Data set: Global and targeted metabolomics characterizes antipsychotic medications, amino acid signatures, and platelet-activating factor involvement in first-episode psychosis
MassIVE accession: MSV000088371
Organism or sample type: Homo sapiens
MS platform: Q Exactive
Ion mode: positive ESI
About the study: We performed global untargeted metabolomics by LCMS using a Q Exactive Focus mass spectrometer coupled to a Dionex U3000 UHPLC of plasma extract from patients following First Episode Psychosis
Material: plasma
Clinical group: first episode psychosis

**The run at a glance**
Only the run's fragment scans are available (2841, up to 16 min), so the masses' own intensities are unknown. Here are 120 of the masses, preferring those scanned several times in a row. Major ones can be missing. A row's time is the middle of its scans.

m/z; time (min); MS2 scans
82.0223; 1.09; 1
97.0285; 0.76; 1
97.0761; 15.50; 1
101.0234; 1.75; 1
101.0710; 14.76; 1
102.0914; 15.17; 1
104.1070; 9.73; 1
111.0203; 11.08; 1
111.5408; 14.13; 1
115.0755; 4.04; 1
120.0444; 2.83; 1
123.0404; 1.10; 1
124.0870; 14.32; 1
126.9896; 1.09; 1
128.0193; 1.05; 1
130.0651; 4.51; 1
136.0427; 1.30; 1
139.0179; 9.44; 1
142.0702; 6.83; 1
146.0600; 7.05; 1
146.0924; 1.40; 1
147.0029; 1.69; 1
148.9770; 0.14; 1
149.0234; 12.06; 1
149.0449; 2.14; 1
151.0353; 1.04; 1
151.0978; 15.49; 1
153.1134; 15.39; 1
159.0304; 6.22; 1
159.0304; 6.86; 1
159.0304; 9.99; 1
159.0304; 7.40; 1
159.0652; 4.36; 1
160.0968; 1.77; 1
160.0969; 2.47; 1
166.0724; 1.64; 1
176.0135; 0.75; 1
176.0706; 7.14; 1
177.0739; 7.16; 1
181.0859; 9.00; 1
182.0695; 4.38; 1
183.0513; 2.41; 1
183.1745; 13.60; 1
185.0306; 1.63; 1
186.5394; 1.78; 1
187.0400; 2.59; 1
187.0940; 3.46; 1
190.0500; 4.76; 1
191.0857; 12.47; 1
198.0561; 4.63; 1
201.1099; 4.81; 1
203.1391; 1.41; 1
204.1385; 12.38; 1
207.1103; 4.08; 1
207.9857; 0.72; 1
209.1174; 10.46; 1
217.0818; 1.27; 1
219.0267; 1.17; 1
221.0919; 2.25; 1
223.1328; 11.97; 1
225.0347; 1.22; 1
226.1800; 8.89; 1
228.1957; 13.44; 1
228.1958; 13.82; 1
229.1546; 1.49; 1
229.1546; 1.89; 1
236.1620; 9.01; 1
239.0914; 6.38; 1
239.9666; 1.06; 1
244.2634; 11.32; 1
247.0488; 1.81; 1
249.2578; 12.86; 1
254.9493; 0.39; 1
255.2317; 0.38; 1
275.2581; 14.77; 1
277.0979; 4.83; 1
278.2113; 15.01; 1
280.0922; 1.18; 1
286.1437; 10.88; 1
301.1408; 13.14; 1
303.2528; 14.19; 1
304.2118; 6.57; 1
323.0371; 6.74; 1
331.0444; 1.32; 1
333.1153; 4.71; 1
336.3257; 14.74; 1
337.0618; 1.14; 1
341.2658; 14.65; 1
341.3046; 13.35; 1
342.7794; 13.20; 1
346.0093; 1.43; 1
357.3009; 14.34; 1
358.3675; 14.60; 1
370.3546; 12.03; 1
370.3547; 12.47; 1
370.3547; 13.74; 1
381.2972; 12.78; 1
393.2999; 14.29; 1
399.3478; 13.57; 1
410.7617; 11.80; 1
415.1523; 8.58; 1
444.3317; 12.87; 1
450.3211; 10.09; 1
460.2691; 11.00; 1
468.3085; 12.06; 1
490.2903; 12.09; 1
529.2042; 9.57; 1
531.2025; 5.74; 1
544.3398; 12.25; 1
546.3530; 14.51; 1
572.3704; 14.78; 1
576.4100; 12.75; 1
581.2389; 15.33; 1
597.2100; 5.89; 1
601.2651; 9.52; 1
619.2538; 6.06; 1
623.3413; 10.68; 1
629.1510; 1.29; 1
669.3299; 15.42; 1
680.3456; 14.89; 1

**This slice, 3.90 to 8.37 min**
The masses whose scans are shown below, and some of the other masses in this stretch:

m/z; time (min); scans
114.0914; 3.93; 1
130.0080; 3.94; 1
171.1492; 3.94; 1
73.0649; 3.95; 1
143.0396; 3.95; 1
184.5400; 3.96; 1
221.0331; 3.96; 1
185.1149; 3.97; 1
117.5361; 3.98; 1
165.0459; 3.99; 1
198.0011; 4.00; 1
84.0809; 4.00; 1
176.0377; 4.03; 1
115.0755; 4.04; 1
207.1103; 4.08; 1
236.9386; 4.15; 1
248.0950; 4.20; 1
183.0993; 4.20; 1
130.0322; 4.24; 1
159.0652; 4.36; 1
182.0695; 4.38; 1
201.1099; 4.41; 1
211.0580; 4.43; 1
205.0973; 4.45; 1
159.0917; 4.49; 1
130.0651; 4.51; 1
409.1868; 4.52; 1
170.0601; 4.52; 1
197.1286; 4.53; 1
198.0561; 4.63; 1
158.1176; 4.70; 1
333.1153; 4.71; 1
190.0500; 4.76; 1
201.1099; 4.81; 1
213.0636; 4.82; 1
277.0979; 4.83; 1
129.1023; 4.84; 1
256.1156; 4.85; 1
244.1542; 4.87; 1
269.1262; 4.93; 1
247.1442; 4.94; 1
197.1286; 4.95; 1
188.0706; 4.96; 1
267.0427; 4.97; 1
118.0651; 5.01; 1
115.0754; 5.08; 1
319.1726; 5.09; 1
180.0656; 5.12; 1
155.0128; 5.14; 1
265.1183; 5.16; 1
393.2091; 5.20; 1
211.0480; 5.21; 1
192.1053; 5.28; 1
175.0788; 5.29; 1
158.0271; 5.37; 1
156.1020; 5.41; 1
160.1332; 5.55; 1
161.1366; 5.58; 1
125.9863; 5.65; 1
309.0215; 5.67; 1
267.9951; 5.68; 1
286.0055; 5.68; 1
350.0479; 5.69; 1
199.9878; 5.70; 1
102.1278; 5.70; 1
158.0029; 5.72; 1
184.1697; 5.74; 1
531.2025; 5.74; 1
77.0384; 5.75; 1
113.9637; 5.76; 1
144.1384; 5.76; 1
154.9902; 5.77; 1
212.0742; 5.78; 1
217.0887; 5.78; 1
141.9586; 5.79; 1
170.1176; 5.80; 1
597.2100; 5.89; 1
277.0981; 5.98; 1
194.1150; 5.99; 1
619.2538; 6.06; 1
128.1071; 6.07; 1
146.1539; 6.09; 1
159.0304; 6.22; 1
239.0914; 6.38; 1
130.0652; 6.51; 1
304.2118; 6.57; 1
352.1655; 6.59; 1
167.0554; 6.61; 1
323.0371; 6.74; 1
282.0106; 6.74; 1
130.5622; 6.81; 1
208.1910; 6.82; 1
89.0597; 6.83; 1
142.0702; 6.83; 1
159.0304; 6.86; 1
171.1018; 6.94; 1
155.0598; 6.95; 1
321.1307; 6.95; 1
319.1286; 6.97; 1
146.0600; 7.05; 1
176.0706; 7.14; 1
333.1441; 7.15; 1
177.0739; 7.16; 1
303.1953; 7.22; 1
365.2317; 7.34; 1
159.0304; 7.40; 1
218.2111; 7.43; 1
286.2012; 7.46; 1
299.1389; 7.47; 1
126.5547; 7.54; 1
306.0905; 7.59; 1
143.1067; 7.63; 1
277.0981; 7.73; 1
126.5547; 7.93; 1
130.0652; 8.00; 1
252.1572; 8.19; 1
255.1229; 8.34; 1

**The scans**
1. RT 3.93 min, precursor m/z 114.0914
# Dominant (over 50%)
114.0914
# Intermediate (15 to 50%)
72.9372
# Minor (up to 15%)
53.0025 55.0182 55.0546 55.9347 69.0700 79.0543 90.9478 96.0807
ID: Composition C6H12NO+; not identified further.

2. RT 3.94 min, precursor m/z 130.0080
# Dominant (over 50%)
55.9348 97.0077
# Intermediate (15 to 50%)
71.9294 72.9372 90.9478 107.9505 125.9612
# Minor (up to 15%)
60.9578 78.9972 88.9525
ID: Reads as inorganic or metal-containing ion. Estimated probability 0.80.

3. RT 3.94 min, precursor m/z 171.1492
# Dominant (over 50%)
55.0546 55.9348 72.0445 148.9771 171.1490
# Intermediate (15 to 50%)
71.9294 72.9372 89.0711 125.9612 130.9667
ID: Tentative composition C9H19N2O+. Much of the strong signal is not assigned to this ion.

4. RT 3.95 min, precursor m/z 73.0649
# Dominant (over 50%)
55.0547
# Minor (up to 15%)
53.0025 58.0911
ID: Likely formula C4H8O ([M+H]+, ion C4H9O+). Estimated probability 0.94.
Peaks:
  55.0547: C4H7+
Possible structures for C4H8O [M+H]+ (probability):
  2-methylpropanal, CC(C)C=O (26%)
  Butanone, CCC(C)=O (14%)
  Butanal, CCCC=O (13%)
  Tetrahydrofuran, C1CCOC1 (5%)
  other (42%)

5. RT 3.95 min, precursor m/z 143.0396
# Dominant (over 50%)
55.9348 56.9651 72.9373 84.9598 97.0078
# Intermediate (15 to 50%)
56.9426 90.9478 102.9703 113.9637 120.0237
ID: No annotation.

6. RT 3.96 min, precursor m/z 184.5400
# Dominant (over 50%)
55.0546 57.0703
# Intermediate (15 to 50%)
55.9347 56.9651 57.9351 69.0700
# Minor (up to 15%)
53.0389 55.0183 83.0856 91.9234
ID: No annotation.

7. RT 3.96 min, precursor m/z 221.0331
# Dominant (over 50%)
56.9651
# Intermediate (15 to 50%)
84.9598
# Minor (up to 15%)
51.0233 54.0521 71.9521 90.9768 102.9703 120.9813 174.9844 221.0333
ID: Reads as inorganic or metal-containing ion. Estimated probability 0.80.

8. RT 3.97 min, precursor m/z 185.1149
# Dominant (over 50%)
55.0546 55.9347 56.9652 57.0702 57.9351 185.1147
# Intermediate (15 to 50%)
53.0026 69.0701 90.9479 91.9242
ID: Low-mass fragments fit 57.0702 C4H9+.

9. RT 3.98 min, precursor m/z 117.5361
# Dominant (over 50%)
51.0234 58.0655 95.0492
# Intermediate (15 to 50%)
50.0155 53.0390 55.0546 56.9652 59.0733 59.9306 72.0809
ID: Unknown.

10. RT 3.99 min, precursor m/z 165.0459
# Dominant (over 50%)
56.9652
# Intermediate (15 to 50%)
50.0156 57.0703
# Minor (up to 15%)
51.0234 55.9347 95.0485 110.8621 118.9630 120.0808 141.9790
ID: Low-mass fragments fit 51.0234 C4H3+.

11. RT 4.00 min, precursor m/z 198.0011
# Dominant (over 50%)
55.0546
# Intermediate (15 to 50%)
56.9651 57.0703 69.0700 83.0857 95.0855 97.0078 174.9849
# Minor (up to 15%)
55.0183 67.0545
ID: Unknown.

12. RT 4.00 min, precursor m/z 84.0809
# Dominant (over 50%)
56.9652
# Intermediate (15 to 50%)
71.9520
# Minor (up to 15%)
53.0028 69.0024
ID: Tentative composition C5H10N+. Much of the strong signal is not assigned to this ion.

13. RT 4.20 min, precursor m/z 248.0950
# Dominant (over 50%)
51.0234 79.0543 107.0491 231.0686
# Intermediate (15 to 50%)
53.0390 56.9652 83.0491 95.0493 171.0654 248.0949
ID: Tentative composition C10H18NO4S+. Estimated probability 0.89.
Peaks:
  248.0949: C10H18NO4S+ precursor
  231.0686: C10H15O4S+
  171.0654: C8H11O4+
  107.0491: C7H7O+
  95.0493: C6H7O+
  83.0491: C5H7O+
  79.0543: C6H7+
  53.0390: C4H5+
  51.0234: C4H3+

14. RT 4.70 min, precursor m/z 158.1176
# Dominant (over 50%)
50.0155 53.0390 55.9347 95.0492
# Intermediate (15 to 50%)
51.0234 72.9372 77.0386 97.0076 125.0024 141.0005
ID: Composition C8H16NO2+; not identified further. Estimated probability 0.99.
Peaks:
  95.0492: C6H7O+
  77.0386: C6H5+
  53.0390: C4H5+
  51.0234: C4H3+
  50.0155: C4H2+•

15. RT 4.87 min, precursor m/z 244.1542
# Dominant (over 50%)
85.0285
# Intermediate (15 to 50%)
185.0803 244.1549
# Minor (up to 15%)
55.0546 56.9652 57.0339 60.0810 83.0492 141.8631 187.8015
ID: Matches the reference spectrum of CAR 5:1: C12H22NO4, ion [M]+. (acylcarnitine).
Peaks:
  244.1549: C12H22NO4+ precursor
  185.0803: C9H13O4+
  85.0285: C4H5O2+
  83.0492: C5H7O+
  60.0810: C3H10N+
  57.0339: C3H5O+
  55.0546: C4H7+

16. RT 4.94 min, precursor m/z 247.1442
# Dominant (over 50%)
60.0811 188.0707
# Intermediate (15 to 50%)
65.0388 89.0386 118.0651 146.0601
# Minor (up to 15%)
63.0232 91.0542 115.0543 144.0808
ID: [M]+, C14H19N2O2, C[N+](C)(C)C(Cc1c[nH]c2ccccc12)C(=O)O, Hypaphorine [level 2]. Belongs to Organic acids and derivatives / Carboxylic acids and derivatives.
Peaks:
  188.0707: C11H10NO2+ (*C(Cc1c[nH]c2ccccc12)C(=O)O)
  146.0601: C9H8NO+
  144.0808: C10H10N+
  118.0651: C8H8N+ (*c1c[nH]c2ccccc12)
  115.0543: C9H7+
  91.0542: C7H7+
  89.0386: C7H5+
  65.0388: C5H5+
  63.0232: C5H3+
  60.0811: C3H10N+ protonated trimethylamine

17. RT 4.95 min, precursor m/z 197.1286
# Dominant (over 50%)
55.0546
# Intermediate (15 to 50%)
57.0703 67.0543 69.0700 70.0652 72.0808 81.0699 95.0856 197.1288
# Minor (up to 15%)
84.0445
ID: Composition C10H17N2O2+; not identified further. Estimated probability 0.93.
Peaks:
  197.1288: C10H17N2O2+ precursor
  95.0856: C7H11+
  84.0445: C4H6NO+
  81.0699: C6H9+
  72.0808: C4H10N+
  70.0652: C4H8N+
  69.0700: C5H9+
  67.0543: C5H7+
  57.0703: C4H9+
  55.0546: C4H7+

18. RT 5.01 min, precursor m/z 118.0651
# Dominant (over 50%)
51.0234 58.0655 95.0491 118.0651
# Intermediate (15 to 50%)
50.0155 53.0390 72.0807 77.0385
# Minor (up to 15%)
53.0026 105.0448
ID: Composition C8H8N+; not identified further. Estimated probability 0.99.
Peaks:
  118.0651: C8H8N+ precursor
  77.0385: C6H5+
  53.0390: C4H5+
  51.0234: C4H3+
  50.0155: C4H2+•

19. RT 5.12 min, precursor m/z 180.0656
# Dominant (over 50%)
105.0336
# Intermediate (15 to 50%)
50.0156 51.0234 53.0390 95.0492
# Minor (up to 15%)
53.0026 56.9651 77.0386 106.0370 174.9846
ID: Composition C9H10NO3+; not identified further. Estimated probability 1.00. Class: Benzene and substituted derivatives.
Peaks:
  105.0336: C7H5O+
  95.0492: C6H7O+
  53.0390: C4H5+
  51.0234: C4H3+
  50.0156: C4H2+•

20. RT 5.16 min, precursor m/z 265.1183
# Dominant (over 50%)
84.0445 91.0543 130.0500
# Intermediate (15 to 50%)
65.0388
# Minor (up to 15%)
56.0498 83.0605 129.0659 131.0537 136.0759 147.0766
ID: Level 2: Phenylacetylglutamine | C13H16N2O4 | [M+H]+ | N=C(O)CCC(N=C(O)Cc1ccccc1)C(=O)O.
Peaks:
  147.0766: C5H11N2O3+
  136.0759: C8H10NO+ (*N=C(O)Cc1ccccc1)
  130.0500: C5H8NO3+ (*C(CCC(=N)O)C(=O)O)
  129.0659: C5H9N2O2+
  91.0543: C7H7+ benzyl/tropylium
  84.0445: C4H6NO+
  83.0605: C4H7N2+
  56.0498: C3H6N+

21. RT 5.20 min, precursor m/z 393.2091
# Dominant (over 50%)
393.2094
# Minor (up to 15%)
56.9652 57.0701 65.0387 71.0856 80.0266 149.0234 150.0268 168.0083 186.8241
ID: [M+Na]+ of C16H34O9, probably Octaethylene glycol, OCCOCCOCCOCCOCCOCCOCCOCCO. Another ion of the same compound would help confirm this. Estimated probability 0.75.
Peaks:
  393.2094: C16H34NaO9+ precursor
  149.0234: C8H5O3+
  80.0266: C5H4O+•
  71.0856: C5H11+
  65.0387: C5H5+
  57.0701: C4H9+

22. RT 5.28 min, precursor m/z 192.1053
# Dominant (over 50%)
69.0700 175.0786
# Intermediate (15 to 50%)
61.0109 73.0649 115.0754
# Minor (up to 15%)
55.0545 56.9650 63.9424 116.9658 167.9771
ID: Composition C8H18NO2S+; not identified further. Estimated probability 1.00.
Peaks:
  175.0786: C8H15O2S+
  115.0754: C6H11O2+
  73.0649: C4H9O+
  69.0700: C5H9+
  61.0109: C2H5S+
  55.0545: C4H7+

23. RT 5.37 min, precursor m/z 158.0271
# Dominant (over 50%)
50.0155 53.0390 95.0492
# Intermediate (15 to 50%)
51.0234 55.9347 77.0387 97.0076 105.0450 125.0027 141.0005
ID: Tentative: Benzenesulfonamide (C6H7NO2S, [M+H]+), NS(=O)(=O)c1ccccc1, or a close isomer.
Peaks:
  95.0492: C6H7O+
  77.0387: C6H5+
  53.0390: C4H5+
  51.0234: C4H3+
  50.0155: C4H2+•

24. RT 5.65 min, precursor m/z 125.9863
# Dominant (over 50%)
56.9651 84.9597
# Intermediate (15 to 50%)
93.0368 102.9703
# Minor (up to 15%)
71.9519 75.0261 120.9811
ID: Reads as inorganic or metal-containing ion. Estimated probability 0.80.

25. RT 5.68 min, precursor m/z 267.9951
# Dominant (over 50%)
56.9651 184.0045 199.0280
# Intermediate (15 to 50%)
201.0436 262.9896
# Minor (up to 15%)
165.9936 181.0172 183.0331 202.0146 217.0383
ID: Probably not a sample metabolite as such: calcium adduct ion, CaC9H10NO4S+. Estimated probability 0.78.

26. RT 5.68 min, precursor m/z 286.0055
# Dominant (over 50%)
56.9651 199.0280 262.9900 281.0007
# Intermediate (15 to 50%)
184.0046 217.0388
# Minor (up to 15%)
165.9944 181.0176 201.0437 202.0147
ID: Probably not a sample metabolite as such: calcium adduct ion, CaC9H12NO5S+. Estimated probability 0.69.

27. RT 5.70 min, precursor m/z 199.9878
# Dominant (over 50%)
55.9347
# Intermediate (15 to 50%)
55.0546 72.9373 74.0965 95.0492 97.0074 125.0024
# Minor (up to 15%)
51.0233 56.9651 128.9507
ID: Probably not a sample metabolite as such: iron adduct ion, FeC5H8N2O3+. Estimated probability 0.50.

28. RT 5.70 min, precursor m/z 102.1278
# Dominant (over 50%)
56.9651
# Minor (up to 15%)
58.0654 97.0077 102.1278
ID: Composition C6H16N+; not identified further. This scan alone may not settle the call. Much of the strong signal is not assigned to this ion.

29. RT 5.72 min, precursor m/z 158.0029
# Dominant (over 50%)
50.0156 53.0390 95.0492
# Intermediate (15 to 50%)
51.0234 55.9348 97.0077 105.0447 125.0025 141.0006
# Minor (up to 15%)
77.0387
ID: Not annotated.

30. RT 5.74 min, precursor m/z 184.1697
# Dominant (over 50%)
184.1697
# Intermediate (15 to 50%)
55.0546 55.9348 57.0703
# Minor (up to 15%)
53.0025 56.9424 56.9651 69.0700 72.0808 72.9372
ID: Likely formula C11H21NO ([M+H]+, ion C11H22NO+). Estimated probability 0.72.
Peaks:
  184.1697: C11H22NO+ precursor
  72.0808: C4H10N+
  69.0700: C5H9+
  57.0703: C4H9+
  55.0546: C4H7+
  53.0025: C3HO+
Possible structures (probability):
  azacyclododecan-2-one, O=C1CCCCCCCCCCN1 as [M+H]+ (12%)
  11-aminoundecanoicacid, NCCCCCCCCCCC(=O)O as [M+H-H2O]+ (4%)
  other (84%)

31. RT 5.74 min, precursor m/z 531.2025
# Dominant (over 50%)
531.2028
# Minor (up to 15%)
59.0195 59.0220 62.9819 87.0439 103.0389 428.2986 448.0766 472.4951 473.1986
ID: Low-mass fragments fit 103.0389 C4H7O3+, 87.0439 C4H7O2+.

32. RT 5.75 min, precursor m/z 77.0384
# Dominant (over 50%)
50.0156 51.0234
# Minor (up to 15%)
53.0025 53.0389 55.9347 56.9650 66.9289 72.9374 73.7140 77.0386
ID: Tentative composition C6H5+. Estimated probability 0.67.
Peaks:
  77.0386: C6H5+ precursor
  51.0234: C4H3+
  50.0156: C4H2+•

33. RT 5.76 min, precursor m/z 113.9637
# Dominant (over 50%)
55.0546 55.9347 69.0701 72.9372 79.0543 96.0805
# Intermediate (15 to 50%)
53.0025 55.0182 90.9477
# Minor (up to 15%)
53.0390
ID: Probably not a sample metabolite as such: iron adduct ion, FeC2H4NO+. Estimated probability 0.93.

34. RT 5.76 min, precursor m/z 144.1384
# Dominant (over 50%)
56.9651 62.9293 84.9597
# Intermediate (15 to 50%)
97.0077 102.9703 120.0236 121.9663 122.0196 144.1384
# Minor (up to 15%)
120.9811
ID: Likely formula C8H17NO ([M+H]+, ion C8H18NO+). Much of the strong signal is not assigned to this ion.

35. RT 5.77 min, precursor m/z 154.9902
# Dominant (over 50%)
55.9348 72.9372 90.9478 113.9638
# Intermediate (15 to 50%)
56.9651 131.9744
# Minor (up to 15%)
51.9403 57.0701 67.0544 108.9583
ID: Reads as inorganic or metal-containing ion. Estimated probability 0.80.

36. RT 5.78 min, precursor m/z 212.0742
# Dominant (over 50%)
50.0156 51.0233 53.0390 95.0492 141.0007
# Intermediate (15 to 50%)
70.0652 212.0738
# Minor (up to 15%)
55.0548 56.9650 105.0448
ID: Tentative composition C10H14NO2S+. Estimated probability 0.54.
Peaks:
  212.0738: C10H14NO2S+ precursor
  141.0007: C6H5O2S+
  95.0492: C6H7O+
  70.0652: C4H8N+
  55.0548: C4H7+
  53.0390: C4H5+
  51.0233: C4H3+
  50.0156: C4H2+•
Possible structures for C10H13NO2S [M+H]+ (probability):
  1-(benzenesulfonyl)pyrrolidine, O=S(=O)(c1ccccc1)N1CCCC1 (44%)
  other (56%)

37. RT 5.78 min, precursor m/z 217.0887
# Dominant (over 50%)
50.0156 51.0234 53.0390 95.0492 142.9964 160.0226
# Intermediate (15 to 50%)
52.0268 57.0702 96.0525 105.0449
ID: Low-mass fragments fit 95.0492 C6H7O+, 57.0702 C4H9+, 53.0390 C4H5+, 51.0234 C4H3+. Candidate ion formulas, none certain: C10H17O3S+ 0.13.

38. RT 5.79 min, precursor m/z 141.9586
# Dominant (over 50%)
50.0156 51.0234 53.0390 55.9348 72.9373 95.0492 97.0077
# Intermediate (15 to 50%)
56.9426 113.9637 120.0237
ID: Probably not a sample metabolite as such: iron adduct ion, FeC3H4NO2+. Estimated probability 0.97.

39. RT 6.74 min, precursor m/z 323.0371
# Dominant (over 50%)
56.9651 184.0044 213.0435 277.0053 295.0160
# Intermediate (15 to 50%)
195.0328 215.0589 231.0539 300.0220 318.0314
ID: Probably not a sample metabolite as such: calcium adduct ion, CaC12H15N2O4S+. Estimated probability 0.64.

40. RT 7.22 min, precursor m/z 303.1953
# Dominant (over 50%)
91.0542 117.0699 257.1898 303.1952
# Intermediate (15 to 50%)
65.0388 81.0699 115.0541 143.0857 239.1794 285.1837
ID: Composition C19H27O3+; not identified further. Estimated probability 1.00.
Peaks:
  303.1952: C19H27O3+ precursor
  257.1898: C18H25O+
  239.1794: C18H23+
  143.0857: C11H11+
  117.0699: C9H9+
  115.0541: C9H7+
  91.0542: C7H7+
  81.0699: C6H9+
  65.0388: C5H5+

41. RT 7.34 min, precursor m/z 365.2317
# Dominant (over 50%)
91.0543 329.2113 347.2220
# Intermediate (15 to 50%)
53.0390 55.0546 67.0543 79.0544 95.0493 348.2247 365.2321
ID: Composition C21H33O5+; not identified further. Estimated probability 1.00. Class: Steroids and steroid derivatives.
Peaks:
  365.2321: C21H33O5+ precursor
  347.2220: C21H31O4+
  329.2113: C21H29O3+
  95.0493: C6H7O+
  91.0543: C7H7+
  79.0544: C6H7+
  67.0543: C5H7+
  55.0546: C4H7+
  53.0390: C4H5+

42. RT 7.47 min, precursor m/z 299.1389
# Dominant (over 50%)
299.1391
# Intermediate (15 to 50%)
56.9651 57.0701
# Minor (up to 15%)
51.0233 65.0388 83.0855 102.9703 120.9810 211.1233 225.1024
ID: Tentative composition C17H19N2O3+. This spectrum alone may not be enough to confirm it. Estimated probability 0.68.
Peaks:
  299.1391: C17H19N2O3+ precursor
  225.1024: C14H13N2O+
  211.1233: C14H15N2+
  83.0855: C6H11+
  65.0388: C5H5+
  57.0701: C4H9+
  51.0233: C4H3+

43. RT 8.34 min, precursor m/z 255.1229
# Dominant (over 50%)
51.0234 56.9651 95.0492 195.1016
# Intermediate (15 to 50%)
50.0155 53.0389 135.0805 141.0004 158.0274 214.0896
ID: Likely formula C13H18O5 ([M+H]+, ion C13H19O5+). Estimated probability 0.98.
Peaks:
  195.1016: C11H15O3+
  135.0805: C9H11O+
  95.0492: C6H7O+
  53.0389: C4H5+
  51.0234: C4H3+
  50.0155: C4H2+•
Possible structures for C13H18O5 [M+H]+ (probability):
  3,4-dimethyl-5-carboxyethyl-2-furanbutanoic acid, Cc1c(CCCC(=O)O)oc(CCC(=O)O)c1C (47%)
  4-methyl-5-carboxyethyl-2-furanpentanoic acid, Cc1cc(CCCCC(=O)O)oc1CCC(=O)O (13%)
  other (40%)

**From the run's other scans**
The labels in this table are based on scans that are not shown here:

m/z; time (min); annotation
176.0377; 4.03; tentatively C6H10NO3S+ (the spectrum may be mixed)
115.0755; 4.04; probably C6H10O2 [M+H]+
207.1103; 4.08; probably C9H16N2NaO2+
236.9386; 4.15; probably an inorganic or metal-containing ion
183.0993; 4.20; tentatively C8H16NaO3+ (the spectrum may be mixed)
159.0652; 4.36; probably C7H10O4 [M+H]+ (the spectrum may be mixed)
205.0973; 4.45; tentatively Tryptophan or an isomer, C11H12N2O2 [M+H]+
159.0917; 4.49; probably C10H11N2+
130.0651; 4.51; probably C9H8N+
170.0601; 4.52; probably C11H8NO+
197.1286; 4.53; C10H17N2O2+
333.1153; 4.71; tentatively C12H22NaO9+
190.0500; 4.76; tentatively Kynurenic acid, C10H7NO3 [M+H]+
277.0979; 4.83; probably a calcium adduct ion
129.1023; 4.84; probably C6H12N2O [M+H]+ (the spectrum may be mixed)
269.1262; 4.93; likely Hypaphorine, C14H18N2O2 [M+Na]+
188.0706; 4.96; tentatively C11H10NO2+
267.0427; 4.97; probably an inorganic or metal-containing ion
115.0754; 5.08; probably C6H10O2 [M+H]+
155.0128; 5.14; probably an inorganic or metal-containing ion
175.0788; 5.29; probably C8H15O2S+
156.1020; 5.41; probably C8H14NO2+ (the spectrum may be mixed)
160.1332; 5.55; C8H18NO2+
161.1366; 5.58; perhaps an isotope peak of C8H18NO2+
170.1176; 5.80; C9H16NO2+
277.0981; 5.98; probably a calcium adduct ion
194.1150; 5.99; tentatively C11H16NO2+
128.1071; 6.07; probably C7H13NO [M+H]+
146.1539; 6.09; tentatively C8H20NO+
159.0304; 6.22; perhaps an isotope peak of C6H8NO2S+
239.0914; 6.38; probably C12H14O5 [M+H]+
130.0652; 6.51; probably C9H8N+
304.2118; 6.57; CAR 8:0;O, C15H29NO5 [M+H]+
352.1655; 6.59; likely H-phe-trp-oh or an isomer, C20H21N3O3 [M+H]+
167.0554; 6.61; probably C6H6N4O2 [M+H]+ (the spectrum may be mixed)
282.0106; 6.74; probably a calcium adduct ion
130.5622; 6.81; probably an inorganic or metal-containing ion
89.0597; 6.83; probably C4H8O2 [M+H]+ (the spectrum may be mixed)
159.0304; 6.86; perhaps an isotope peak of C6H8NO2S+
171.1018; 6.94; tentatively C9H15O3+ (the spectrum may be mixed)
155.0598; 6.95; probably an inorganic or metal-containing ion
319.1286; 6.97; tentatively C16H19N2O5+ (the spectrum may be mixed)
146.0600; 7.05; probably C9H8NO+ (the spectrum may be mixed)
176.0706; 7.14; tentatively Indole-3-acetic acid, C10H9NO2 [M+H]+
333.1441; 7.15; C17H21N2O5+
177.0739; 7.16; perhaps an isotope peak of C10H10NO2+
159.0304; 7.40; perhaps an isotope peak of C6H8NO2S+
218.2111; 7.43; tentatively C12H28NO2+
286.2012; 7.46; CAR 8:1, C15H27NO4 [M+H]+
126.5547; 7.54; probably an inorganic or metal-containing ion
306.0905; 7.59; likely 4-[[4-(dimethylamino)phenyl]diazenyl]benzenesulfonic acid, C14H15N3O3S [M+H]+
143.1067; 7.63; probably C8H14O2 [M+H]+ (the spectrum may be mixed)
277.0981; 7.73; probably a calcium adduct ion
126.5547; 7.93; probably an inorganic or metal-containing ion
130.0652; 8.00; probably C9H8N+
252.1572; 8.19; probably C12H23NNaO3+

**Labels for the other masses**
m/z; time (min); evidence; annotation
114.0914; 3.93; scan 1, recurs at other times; probably C6H12NO+ (perhaps background, or a peak's tail)
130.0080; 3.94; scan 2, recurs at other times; probably an inorganic or metal-containing ion (perhaps background, or a peak's tail)
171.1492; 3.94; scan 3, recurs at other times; tentatively C9H19N2O+ (the spectrum may be mixed) (perhaps background, or a peak's tail)
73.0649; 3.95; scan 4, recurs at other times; probably C4H8O [M+H]+ (perhaps background, or a peak's tail)
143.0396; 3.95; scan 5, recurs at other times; not assigned (perhaps background, or a peak's tail)
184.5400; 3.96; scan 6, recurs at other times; not assigned (perhaps background, or a peak's tail)
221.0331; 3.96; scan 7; probably an inorganic or metal-containing ion
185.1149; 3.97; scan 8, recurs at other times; not assigned (perhaps background, or a peak's tail)
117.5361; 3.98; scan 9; not assigned
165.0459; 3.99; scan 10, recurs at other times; not assigned (perhaps background, or a peak's tail)
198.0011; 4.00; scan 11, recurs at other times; not assigned (perhaps background, or a peak's tail)
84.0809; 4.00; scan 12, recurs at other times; tentatively C5H10N+ (the spectrum may be mixed) (perhaps background, or a peak's tail)
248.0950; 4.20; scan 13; tentatively C10H18NO4S+
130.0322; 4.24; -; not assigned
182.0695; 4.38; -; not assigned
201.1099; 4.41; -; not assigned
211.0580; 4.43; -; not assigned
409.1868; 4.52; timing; probably [2M+H]+ of the molecule that gives 205.0973 (tentatively Tryptophan or an isomer)
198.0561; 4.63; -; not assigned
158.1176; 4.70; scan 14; C8H16NO2+
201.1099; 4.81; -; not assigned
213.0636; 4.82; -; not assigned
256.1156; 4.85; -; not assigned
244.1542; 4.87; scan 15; putatively CAR 5:1, C12H22NO4 [M]+
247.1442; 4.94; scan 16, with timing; putatively Hypaphorine, C14H19N2O2 [M]+, though it may just be [M+H]+ of the molecule that gives 269.1262 (likely Hypaphorine)
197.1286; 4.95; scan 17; C10H17N2O2+
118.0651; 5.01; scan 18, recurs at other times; C8H8N+ (perhaps background, or a peak's tail)
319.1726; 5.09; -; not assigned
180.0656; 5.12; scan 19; C9H10NO3+
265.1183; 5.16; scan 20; putatively Phenylacetylglutamine, C13H16N2O4 [M+H]+
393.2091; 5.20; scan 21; likely Octaethylene glycol, C16H34O9 [M+Na]+, usually a lab contaminant
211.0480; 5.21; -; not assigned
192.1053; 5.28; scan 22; C8H18NO2S+
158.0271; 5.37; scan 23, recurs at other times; tentatively Benzenesulfonamide or an isomer, C6H7NO2S [M+H]+ (perhaps background, or a peak's tail)
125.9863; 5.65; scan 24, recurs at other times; probably an inorganic or metal-containing ion (perhaps background, or a peak's tail)
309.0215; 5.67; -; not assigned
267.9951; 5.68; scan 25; probably a calcium adduct ion
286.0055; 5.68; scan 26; probably a calcium adduct ion
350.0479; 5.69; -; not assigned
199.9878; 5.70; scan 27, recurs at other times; probably an iron adduct ion (perhaps background, or a peak's tail)
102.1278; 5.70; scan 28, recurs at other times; probably C6H16N+ (the spectrum may be mixed) (perhaps background, or a peak's tail)
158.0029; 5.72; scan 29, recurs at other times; not assigned (perhaps background, or a peak's tail)
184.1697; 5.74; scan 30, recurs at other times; probably C11H21NO [M+H]+ (perhaps background, or a peak's tail)
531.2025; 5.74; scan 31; not assigned
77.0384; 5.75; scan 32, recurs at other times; tentatively C6H5+ (perhaps background, or a peak's tail)
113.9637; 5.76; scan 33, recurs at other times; probably an iron adduct ion (perhaps background, or a peak's tail)
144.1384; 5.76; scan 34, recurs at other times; probably C8H17NO [M+H]+ (the spectrum may be mixed) (perhaps background, or a peak's tail)
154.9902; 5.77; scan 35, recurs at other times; probably an inorganic or metal-containing ion (perhaps background, or a peak's tail)
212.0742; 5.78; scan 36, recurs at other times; tentatively C10H14NO2S+ (perhaps background, or a peak's tail)
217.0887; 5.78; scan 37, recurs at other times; not assigned (perhaps background, or a peak's tail)
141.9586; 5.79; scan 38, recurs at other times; probably an iron adduct ion (perhaps background, or a peak's tail)
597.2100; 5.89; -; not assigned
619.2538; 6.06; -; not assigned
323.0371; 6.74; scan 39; probably a calcium adduct ion
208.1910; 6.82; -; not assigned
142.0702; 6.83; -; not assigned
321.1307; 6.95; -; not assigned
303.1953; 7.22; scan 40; C19H27O3+
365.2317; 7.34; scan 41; C21H33O5+
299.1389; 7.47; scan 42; tentatively C17H19N2O3+
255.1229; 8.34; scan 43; probably C13H18O5 [M+H]+

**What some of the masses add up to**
- At 4.45 min, 2 masses probably come from one molecule, tentatively Tryptophan or an isomer (C11H12N2O2): 205.0973 [M+H]+ and 409.1868 [2M+H]+.